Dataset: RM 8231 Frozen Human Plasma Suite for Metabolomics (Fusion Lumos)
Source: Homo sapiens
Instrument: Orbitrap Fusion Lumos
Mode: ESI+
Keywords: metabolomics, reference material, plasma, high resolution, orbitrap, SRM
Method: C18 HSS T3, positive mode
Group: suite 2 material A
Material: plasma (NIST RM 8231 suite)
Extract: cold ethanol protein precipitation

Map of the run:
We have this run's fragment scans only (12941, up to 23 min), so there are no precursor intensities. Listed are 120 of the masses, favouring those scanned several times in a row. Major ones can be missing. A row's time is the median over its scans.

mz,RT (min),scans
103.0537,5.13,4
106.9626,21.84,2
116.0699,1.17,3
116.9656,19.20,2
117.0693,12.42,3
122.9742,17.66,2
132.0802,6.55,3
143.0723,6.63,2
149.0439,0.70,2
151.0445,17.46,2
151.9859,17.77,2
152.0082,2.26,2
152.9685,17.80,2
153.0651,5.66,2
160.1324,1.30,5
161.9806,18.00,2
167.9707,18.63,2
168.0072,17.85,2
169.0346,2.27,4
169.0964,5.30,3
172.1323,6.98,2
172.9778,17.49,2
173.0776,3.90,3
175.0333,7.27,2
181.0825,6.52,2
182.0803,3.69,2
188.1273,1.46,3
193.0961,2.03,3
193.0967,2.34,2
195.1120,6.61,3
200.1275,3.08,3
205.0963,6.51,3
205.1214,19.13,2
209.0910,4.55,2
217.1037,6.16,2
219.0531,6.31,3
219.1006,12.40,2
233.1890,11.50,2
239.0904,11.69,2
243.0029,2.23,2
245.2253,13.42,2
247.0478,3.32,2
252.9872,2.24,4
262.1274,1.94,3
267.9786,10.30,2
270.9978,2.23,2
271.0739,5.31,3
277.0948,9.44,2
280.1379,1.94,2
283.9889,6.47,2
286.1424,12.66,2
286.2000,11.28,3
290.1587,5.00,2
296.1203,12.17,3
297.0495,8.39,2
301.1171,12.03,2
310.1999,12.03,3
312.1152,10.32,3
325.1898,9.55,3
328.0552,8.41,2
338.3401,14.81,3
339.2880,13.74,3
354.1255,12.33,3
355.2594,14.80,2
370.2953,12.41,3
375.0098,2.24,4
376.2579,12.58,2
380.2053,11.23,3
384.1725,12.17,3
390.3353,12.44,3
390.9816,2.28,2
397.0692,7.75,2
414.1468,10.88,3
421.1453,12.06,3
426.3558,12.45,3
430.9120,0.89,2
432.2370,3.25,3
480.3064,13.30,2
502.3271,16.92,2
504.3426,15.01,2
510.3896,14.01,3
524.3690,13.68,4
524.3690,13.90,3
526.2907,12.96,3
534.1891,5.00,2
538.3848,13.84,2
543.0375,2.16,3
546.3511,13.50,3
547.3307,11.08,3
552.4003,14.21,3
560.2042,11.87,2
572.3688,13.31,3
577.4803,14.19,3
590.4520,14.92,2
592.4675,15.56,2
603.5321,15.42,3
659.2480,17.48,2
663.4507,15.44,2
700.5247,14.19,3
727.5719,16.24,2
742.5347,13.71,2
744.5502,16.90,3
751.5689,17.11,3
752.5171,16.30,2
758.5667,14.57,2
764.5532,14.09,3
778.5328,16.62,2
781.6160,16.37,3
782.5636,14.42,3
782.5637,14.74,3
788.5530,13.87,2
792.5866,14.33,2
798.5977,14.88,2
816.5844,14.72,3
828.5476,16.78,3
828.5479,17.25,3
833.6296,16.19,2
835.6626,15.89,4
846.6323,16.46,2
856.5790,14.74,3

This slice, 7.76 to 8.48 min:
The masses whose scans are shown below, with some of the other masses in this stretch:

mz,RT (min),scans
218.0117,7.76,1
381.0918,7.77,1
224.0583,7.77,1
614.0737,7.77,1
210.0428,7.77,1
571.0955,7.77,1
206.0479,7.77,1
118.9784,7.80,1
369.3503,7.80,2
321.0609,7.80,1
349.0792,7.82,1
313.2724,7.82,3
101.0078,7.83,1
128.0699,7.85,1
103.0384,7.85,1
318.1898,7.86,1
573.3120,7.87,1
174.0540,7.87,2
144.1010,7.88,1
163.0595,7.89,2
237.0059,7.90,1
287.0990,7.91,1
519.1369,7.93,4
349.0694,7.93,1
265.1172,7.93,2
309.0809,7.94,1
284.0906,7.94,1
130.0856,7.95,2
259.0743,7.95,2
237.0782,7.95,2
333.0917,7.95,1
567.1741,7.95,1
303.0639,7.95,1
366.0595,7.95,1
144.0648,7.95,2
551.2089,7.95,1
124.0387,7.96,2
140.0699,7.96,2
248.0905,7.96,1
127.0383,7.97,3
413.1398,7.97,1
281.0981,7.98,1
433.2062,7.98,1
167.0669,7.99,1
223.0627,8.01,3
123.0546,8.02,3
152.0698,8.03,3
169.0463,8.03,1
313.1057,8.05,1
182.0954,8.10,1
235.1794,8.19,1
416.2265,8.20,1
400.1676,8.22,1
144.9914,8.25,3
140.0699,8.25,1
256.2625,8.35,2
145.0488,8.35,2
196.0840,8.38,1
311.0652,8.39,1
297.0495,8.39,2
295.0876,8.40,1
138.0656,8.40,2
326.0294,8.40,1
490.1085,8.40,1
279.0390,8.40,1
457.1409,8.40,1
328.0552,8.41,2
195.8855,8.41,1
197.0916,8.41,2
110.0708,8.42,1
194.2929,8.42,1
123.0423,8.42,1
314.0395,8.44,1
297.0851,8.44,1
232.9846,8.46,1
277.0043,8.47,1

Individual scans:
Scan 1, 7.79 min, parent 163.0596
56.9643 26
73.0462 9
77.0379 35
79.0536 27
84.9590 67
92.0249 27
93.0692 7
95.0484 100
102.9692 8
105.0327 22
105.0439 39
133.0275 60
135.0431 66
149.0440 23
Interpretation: Ion formula probably C6H11O5+.

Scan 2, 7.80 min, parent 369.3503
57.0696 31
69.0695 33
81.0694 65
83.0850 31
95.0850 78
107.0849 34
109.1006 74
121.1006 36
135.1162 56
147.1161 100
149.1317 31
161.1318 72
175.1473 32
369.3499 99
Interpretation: Ion formula C27H45+; adduct and structure open. Estimated probability 1.00. Likely class: Steroids and steroid derivatives.
Peak formulas, by exact mass:
57.0696 C4H9+
69.0695 C5H9+
81.0694 C6H9+
83.0850 C6H11+
95.0850 C7H11+
107.0849 C8H11+
109.1006 C8H13+
121.1006 C9H13+
135.1162 C10H15+
147.1161 C11H15+
149.1317 C11H17+
161.1318 C12H17+
175.1473 C13H19+
369.3499 C27H45+ (precursor)

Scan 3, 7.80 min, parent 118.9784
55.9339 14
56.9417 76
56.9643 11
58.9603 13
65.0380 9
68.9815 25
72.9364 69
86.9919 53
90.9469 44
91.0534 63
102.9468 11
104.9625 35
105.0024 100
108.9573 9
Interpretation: Likely iron adduct ion: FeC2H7O2+. Estimated probability 0.97.

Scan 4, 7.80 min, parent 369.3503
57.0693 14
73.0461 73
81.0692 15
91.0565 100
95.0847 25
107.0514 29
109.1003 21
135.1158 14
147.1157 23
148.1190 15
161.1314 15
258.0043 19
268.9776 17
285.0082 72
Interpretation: Ion formula C27H45+; adduct and structure open. This scan alone may not settle the call. Much of the strong signal is not assigned to this ion.

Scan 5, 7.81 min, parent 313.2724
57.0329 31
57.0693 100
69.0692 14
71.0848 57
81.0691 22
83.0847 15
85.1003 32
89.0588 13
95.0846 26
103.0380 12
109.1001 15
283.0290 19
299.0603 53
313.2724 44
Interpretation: A weak lead: MG 16:0, C19H38O4, [M+H-H2O]+. Estimated probability 0.63.
Peak formulas, by exact mass:
57.0329 C3H5O+
57.0693 C4H9+
69.0692 C5H9+
71.0848 C5H11+
81.0691 C6H9+
83.0847 C6H11+
85.1003 C6H13+
95.0846 C7H11+
103.0380 C4H7O3+
109.1001 C8H13+
313.2724 C19H37O3+ (precursor)

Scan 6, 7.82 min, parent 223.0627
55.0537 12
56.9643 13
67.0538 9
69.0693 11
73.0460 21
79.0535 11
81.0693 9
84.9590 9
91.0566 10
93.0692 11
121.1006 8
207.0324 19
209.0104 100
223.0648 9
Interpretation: Fragments with one fitting formula: 93.0692 C7H9+, 81.0693 C6H9+, 79.0535 C6H7+, 69.0693 C5H9+, 67.0538 C5H7+, 55.0537 C4H7+. No formula scored well. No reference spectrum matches.

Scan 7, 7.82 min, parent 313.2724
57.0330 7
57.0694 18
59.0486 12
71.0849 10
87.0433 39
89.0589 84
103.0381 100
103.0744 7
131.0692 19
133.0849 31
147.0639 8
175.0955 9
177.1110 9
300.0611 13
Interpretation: Ion formula probably C19H37O3+. Estimated probability 0.53.
Peak formulas, by exact mass:
57.0330 C3H5O+
57.0694 C4H9+
59.0486 C3H7O+
71.0849 C5H11+
87.0433 C4H7O2+
103.0381 C4H7O3+
103.0744 C5H11O2+
131.0692 C6H11O3+

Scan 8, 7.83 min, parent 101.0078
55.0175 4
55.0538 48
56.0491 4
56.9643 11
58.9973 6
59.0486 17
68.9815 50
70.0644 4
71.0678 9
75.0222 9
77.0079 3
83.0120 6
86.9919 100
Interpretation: Likely magnesium adduct ion: MgC2H5O3+. Estimated probability 0.97.

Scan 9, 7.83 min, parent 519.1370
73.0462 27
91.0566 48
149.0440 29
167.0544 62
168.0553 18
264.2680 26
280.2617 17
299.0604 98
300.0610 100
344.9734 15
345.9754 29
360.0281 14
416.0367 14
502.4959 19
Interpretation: No formula scored well. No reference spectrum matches.

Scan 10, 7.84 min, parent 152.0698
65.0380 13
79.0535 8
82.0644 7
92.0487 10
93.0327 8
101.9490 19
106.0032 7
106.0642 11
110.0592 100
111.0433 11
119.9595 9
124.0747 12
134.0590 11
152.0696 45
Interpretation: Ion formula C8H10NO2+; adduct and structure open. Estimated probability 1.00.
Peak formulas, by exact mass:
65.0380 C5H5+
79.0535 C6H7+
82.0644 C5H8N+
92.0487 C6H6N+
93.0327 C6H5O+
106.0642 C7H8N+
110.0592 C6H8NO+
111.0433 C6H7O2+
124.0747 C7H10NO+
134.0590 C8H8NO+
152.0696 C8H10NO2+ (precursor)

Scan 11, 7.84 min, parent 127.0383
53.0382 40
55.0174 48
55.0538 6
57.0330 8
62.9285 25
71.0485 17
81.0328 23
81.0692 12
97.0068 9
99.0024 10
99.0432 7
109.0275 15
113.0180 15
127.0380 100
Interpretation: Ion formula C6H7O3+; adduct and structure open. Estimated probability 0.99.
Peak formulas, by exact mass:
53.0382 C4H5+
55.0174 C3H3O+
55.0538 C4H7+
57.0330 C3H5O+
71.0485 C4H7O+
81.0328 C5H5O+
99.0432 C5H7O2+
109.0275 C6H5O2+
127.0380 C6H7O3+ (precursor)

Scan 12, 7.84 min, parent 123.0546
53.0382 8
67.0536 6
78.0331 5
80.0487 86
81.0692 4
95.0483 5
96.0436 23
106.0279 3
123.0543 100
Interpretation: [M+H]+ of Nicotinamide (C6H6N2O); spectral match. NC(=O)c1cccnc1. (Pyridines and derivatives).
Peak formulas, by exact mass:
53.0382 C4H5+
78.0331 C5H4N+
80.0487 C5H6N+
96.0436 C5H6NO+
106.0279 C6H4NO+
123.0543 C6H7N2O+ (precursor)

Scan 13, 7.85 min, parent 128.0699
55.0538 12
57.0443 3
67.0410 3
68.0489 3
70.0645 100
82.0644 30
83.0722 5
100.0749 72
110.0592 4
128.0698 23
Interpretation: Ion formula C6H10NO2+; adduct and structure open. Estimated probability 0.99.
Peak formulas, by exact mass:
55.0538 C4H7+
70.0645 C4H8N+
82.0644 C5H8N+
100.0749 C5H10NO+
110.0592 C6H8NO+
128.0698 C6H10NO2+ (precursor)

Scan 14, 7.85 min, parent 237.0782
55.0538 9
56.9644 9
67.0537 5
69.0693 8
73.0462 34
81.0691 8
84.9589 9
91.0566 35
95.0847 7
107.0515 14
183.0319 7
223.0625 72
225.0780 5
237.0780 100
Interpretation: Reads as siloxane background ion. Estimated probability 0.95.

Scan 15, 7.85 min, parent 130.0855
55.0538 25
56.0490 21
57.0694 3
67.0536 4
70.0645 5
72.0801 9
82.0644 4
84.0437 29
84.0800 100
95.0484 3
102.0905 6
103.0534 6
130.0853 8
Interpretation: Ion formula C6H12NO2+; adduct and structure open. Estimated probability 1.00.
Peak formulas, by exact mass:
55.0538 C4H7+
56.0490 C3H6N+
67.0536 C5H7+
70.0645 C4H8N+
72.0801 C4H10N+
82.0644 C5H8N+
84.0437 C4H6NO+
84.0800 C5H10N+
102.0905 C5H12NO+
130.0853 C6H12NO2+ (precursor)

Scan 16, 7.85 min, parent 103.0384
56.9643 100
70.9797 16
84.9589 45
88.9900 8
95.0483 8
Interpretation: Ion formula probably C4H7O3+. This spectrum alone may not be enough to confirm it. Much of the strong signal is not assigned to this ion.

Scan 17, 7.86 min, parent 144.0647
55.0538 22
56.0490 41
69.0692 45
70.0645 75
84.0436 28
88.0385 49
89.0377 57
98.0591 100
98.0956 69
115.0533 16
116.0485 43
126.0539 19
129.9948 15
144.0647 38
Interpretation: Ion formula C6H10NO3+; adduct and structure open. Possibly formed in the source. Estimated probability 0.95.
Peak formulas, by exact mass:
55.0538 C4H7+
56.0490 C3H6N+
69.0692 C5H9+
70.0645 C4H8N+
84.0436 C4H6NO+
88.0385 C3H6NO2+
98.0591 C5H8NO+
126.0539 C6H8NO2+
144.0647 C6H10NO3+ (precursor)

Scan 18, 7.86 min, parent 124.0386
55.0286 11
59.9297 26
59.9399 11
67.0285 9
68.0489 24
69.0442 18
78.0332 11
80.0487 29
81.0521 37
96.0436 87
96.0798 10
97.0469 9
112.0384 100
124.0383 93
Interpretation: C6H6NO2+; most likely C6H5NO2 as [M+H]+. No structure assigned. Estimated probability 0.79.
Peak formulas, by exact mass:
68.0489 C4H6N+
78.0332 C5H4N+
80.0487 C5H6N+
96.0436 C5H6NO+
124.0383 C6H6NO2+ (precursor)

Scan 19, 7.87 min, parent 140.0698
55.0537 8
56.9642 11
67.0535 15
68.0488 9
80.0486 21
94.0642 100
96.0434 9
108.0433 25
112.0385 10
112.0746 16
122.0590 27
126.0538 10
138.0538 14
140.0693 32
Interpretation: Ion formula C7H10NO2+; adduct and structure open. Estimated probability 1.00.
Peak formulas, by exact mass:
55.0537 C4H7+
67.0535 C5H7+
68.0488 C4H6N+
80.0486 C5H6N+
94.0642 C6H8N+
96.0434 C5H6NO+
108.0433 C6H6NO+
112.0385 C5H6NO2+
112.0746 C6H10NO+
122.0590 C7H8NO+
126.0538 C6H8NO2+
140.0693 C7H10NO2+ (precursor)

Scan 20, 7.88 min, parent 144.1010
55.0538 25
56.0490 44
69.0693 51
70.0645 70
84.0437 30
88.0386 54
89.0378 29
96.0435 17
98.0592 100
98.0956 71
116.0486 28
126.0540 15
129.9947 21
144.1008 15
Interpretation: Ion formula C7H14NO2+; adduct and structure open. Estimated probability 0.99.
Peak formulas, by exact mass:
55.0538 C4H7+
56.0490 C3H6N+
69.0693 C5H9+
70.0645 C4H8N+
84.0437 C4H6NO+
88.0386 C3H6NO2+
96.0435 C5H6NO+
98.0592 C5H8NO+
98.0956 C6H12N+
144.1008 C7H14NO2+ (precursor)

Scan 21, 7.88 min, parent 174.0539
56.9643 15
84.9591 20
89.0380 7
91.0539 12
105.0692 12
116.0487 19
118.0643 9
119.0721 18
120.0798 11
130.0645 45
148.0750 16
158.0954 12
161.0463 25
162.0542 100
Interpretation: Ion formula C10H8NO2+; adduct and structure open. Estimated probability 0.98.
Chance of each structure for C10H7NO2 [M+H]+:
8-Hydroxyquinoline-2-carboxaldehyde, O=Cc1ccc2cccc(O)c2n1, p=0.28
4-Hydroxyquinoline-2-carbaldehyde, O=Cc1cc(=O)c2ccccc2[nH]1, p=0.04
something else, p=0.68
Peak formulas, by exact mass:
89.0380 C7H5+
91.0539 C7H7+
116.0487 C8H6N+
118.0643 C8H8N+
130.0645 C9H8N+
161.0463 C9H7NO2+•

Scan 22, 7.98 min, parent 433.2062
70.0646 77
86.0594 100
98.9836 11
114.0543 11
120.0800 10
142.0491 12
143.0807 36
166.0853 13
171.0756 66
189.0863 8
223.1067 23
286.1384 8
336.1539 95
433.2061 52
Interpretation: C21H29N4O6+; most likely C21H28N4O6 as [M+H]+. No structure assigned. Estimated probability 0.99.
Chance of each structure for C21H28N4O6 [M+H]+:
O=C(CNC(=O)C1CC(O)CN1C(=O)C1CCCN1)NC(Cc1ccccc1)C(=O)O (in silico), p=0.21
something else, p=0.79
Peak formulas, by exact mass:
70.0646 C4H8N+
86.0594 C4H8NO+
114.0543 C5H8NO2+
120.0800 C8H10N+
142.0491 C6H8NO3+
143.0807 C6H11N2O2+
166.0853 C9H12NO2+
171.0756 C7H11N2O3+
189.0863 C7H13N2O4+
223.1067 C11H15N2O3+
286.1384 C12H20N3O5+
433.2061 C21H29N4O6+ (precursor)

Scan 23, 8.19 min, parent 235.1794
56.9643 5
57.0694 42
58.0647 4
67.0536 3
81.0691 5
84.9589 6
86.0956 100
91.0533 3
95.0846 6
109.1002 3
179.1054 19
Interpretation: C14H23N2O+; most likely C14H22N2O as [M+H]+. No structure assigned. Estimated probability 0.91.
Peak formulas, by exact mass:
57.0694 C4H9+
58.0647 C3H8N+
81.0691 C6H9+
86.0956 C5H12N+
95.0846 C7H11+

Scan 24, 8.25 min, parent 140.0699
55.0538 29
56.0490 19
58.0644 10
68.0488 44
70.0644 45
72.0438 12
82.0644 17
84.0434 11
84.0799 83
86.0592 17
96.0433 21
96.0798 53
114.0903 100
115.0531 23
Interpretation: Ion formula C7H10NO2+; adduct and structure open. Estimated probability 1.00.
Peak formulas, by exact mass:
55.0538 C4H7+
56.0490 C3H6N+
58.0644 C3H8N+
68.0488 C4H6N+
70.0644 C4H8N+
72.0438 C3H6NO+
82.0644 C5H8N+
84.0434 C4H6NO+
84.0799 C5H10N+
86.0592 C4H8NO+
96.0433 C5H6NO+
96.0798 C6H10N+

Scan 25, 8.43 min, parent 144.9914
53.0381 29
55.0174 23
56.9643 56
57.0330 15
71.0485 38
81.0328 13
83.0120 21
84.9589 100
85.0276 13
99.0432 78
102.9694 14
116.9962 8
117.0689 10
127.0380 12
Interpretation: Fragments with one fitting formula: 83.0120 C4H3O2+. No formula scored well. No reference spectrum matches.

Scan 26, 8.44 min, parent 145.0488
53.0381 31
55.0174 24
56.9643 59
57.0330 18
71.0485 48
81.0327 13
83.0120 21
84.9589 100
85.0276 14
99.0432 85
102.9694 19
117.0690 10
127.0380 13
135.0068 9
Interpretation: Ion formula C6H9O4+; adduct and structure open. Possibly formed in the source. Estimated probability 0.99.
Peak formulas, by exact mass:
53.0381 C4H5+
55.0174 C3H3O+
57.0330 C3H5O+
71.0485 C4H7O+
81.0327 C5H5O+
83.0120 C4H3O2+
85.0276 C4H5O2+
99.0432 C5H7O2+
127.0380 C6H7O3+

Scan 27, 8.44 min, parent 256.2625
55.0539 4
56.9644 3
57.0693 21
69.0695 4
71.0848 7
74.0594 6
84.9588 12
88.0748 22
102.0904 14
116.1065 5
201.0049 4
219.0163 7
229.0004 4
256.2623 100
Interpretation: [M+H]+ of C16H33NO; probably Palmitamide, CCCCCCCCCCCCCCCC(N)=O or a near isomer. Estimated probability 0.76. Likely class: Fatty Acyls.
Chance of each structure for C16H33NO [M+H]+:
Palmitamide, CCCCCCCCCCCCCCCC(N)=O, p=0.44
something else, p=0.56
Peak formulas, by exact mass:
55.0539 C4H7+
57.0693 C4H9+
69.0695 C5H9+
71.0848 C5H11+
74.0594 C3H8NO+
88.0748 C4H10NO+
102.0904 C5H12NO+
116.1065 C6H14NO+
256.2623 C16H34NO+ (precursor)

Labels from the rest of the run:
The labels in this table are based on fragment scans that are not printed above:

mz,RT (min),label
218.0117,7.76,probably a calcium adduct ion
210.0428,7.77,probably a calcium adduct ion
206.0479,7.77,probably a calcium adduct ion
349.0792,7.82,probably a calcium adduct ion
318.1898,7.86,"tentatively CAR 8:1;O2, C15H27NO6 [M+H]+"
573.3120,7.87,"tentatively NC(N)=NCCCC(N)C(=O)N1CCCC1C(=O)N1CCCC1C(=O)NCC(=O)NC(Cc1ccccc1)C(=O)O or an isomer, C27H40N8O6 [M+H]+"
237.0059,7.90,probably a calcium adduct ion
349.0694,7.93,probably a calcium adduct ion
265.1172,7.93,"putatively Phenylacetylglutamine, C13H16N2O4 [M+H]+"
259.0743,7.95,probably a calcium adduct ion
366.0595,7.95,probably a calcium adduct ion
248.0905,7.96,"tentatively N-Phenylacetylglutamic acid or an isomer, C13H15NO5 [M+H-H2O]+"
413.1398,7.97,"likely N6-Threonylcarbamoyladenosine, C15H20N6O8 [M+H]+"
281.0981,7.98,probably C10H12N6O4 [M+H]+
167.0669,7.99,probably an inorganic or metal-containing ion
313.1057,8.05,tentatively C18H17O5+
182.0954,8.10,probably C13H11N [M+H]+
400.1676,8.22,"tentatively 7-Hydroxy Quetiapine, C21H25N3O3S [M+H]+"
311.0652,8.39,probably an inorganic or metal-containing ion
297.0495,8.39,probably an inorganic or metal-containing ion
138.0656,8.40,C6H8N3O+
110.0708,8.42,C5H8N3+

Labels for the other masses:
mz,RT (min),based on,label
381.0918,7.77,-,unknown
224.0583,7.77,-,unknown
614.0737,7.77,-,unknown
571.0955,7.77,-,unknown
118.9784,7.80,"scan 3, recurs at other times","probably an iron adduct ion (perhaps background, or a peak's tail)"
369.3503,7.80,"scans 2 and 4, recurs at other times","C27H45+ (perhaps background, or a peak's tail)"
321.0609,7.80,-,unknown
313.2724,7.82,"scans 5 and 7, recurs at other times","tentatively MG 16:0, C19H38O4 [M+H-H2O]+ (perhaps background, or a peak's tail)"
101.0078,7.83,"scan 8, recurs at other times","probably a magnesium adduct ion (perhaps background, or a peak's tail)"
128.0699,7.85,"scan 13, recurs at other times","C6H10NO2+ (perhaps background, or a peak's tail)"
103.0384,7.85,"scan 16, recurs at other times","tentatively C4H7O3+ (the spectrum may be mixed) (perhaps background, or a peak's tail)"
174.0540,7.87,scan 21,C10H8NO2+
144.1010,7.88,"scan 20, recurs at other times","C7H14NO2+ (perhaps background, or a peak's tail)"
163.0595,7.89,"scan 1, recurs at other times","tentatively C6H11O5+ (perhaps background, or a peak's tail)"
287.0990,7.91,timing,probably [M+Na]+ of the molecule that gives 265.1172 (putatively Phenylacetylglutamine)
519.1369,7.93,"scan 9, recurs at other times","unknown (perhaps background, or a peak's tail)"
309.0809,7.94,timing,probably [M+2Na-H]+ of the molecule that gives 265.1172 (putatively Phenylacetylglutamine)
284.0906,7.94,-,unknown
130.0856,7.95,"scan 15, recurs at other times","C6H12NO2+ (perhaps background, or a peak's tail)"
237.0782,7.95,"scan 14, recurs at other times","probably a siloxane background ion (perhaps background, or a peak's tail)"
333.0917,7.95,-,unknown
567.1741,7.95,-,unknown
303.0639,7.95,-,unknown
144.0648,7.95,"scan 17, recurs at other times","C6H10NO3+ (perhaps background, or a peak's tail)"
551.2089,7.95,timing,probably [2M+Na]+ of the molecule that gives 265.1172 (putatively Phenylacetylglutamine)
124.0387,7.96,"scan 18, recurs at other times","probably C6H5NO2 [M+H]+ (perhaps background, or a peak's tail)"
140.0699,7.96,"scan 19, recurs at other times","C7H10NO2+ (perhaps background, or a peak's tail)"
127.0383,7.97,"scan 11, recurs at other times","C6H7O3+ (perhaps background, or a peak's tail)"
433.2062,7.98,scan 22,probably C21H28N4O6 [M+H]+
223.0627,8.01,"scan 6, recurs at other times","unknown (perhaps background, or a peak's tail)"
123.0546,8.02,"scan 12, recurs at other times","putatively Nicotinamide, C6H6N2O [M+H]+ (perhaps background, or a peak's tail)"
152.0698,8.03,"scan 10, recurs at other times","C8H10NO2+ (perhaps background, or a peak's tail)"
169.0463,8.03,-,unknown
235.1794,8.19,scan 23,probably C14H22N2O [M+H]+
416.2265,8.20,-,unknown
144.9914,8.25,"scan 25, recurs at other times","unknown (perhaps background, or a peak's tail)"
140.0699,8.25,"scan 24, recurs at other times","C7H10NO2+ (perhaps background, or a peak's tail)"
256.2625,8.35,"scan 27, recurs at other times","likely Palmitamide or an isomer, C16H33NO [M+H]+, usually a lab contaminant (perhaps background, or a peak's tail)"
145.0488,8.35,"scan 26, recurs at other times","C6H9O4+ (perhaps background, or a peak's tail)"
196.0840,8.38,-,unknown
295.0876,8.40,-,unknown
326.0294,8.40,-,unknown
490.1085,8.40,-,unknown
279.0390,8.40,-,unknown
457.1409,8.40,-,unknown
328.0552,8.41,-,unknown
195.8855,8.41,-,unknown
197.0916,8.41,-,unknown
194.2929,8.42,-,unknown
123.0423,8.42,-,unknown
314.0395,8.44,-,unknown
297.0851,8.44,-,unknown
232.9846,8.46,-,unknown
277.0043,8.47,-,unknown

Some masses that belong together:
- At 7.93 min, 4 masses probably come from one molecule, putatively Phenylacetylglutamine (C13H16N2O4): 265.1172 [M+H]+, 287.0990 [M+Na]+, 309.0809 [M+2Na-H]+ and 551.2089 [2M+Na]+.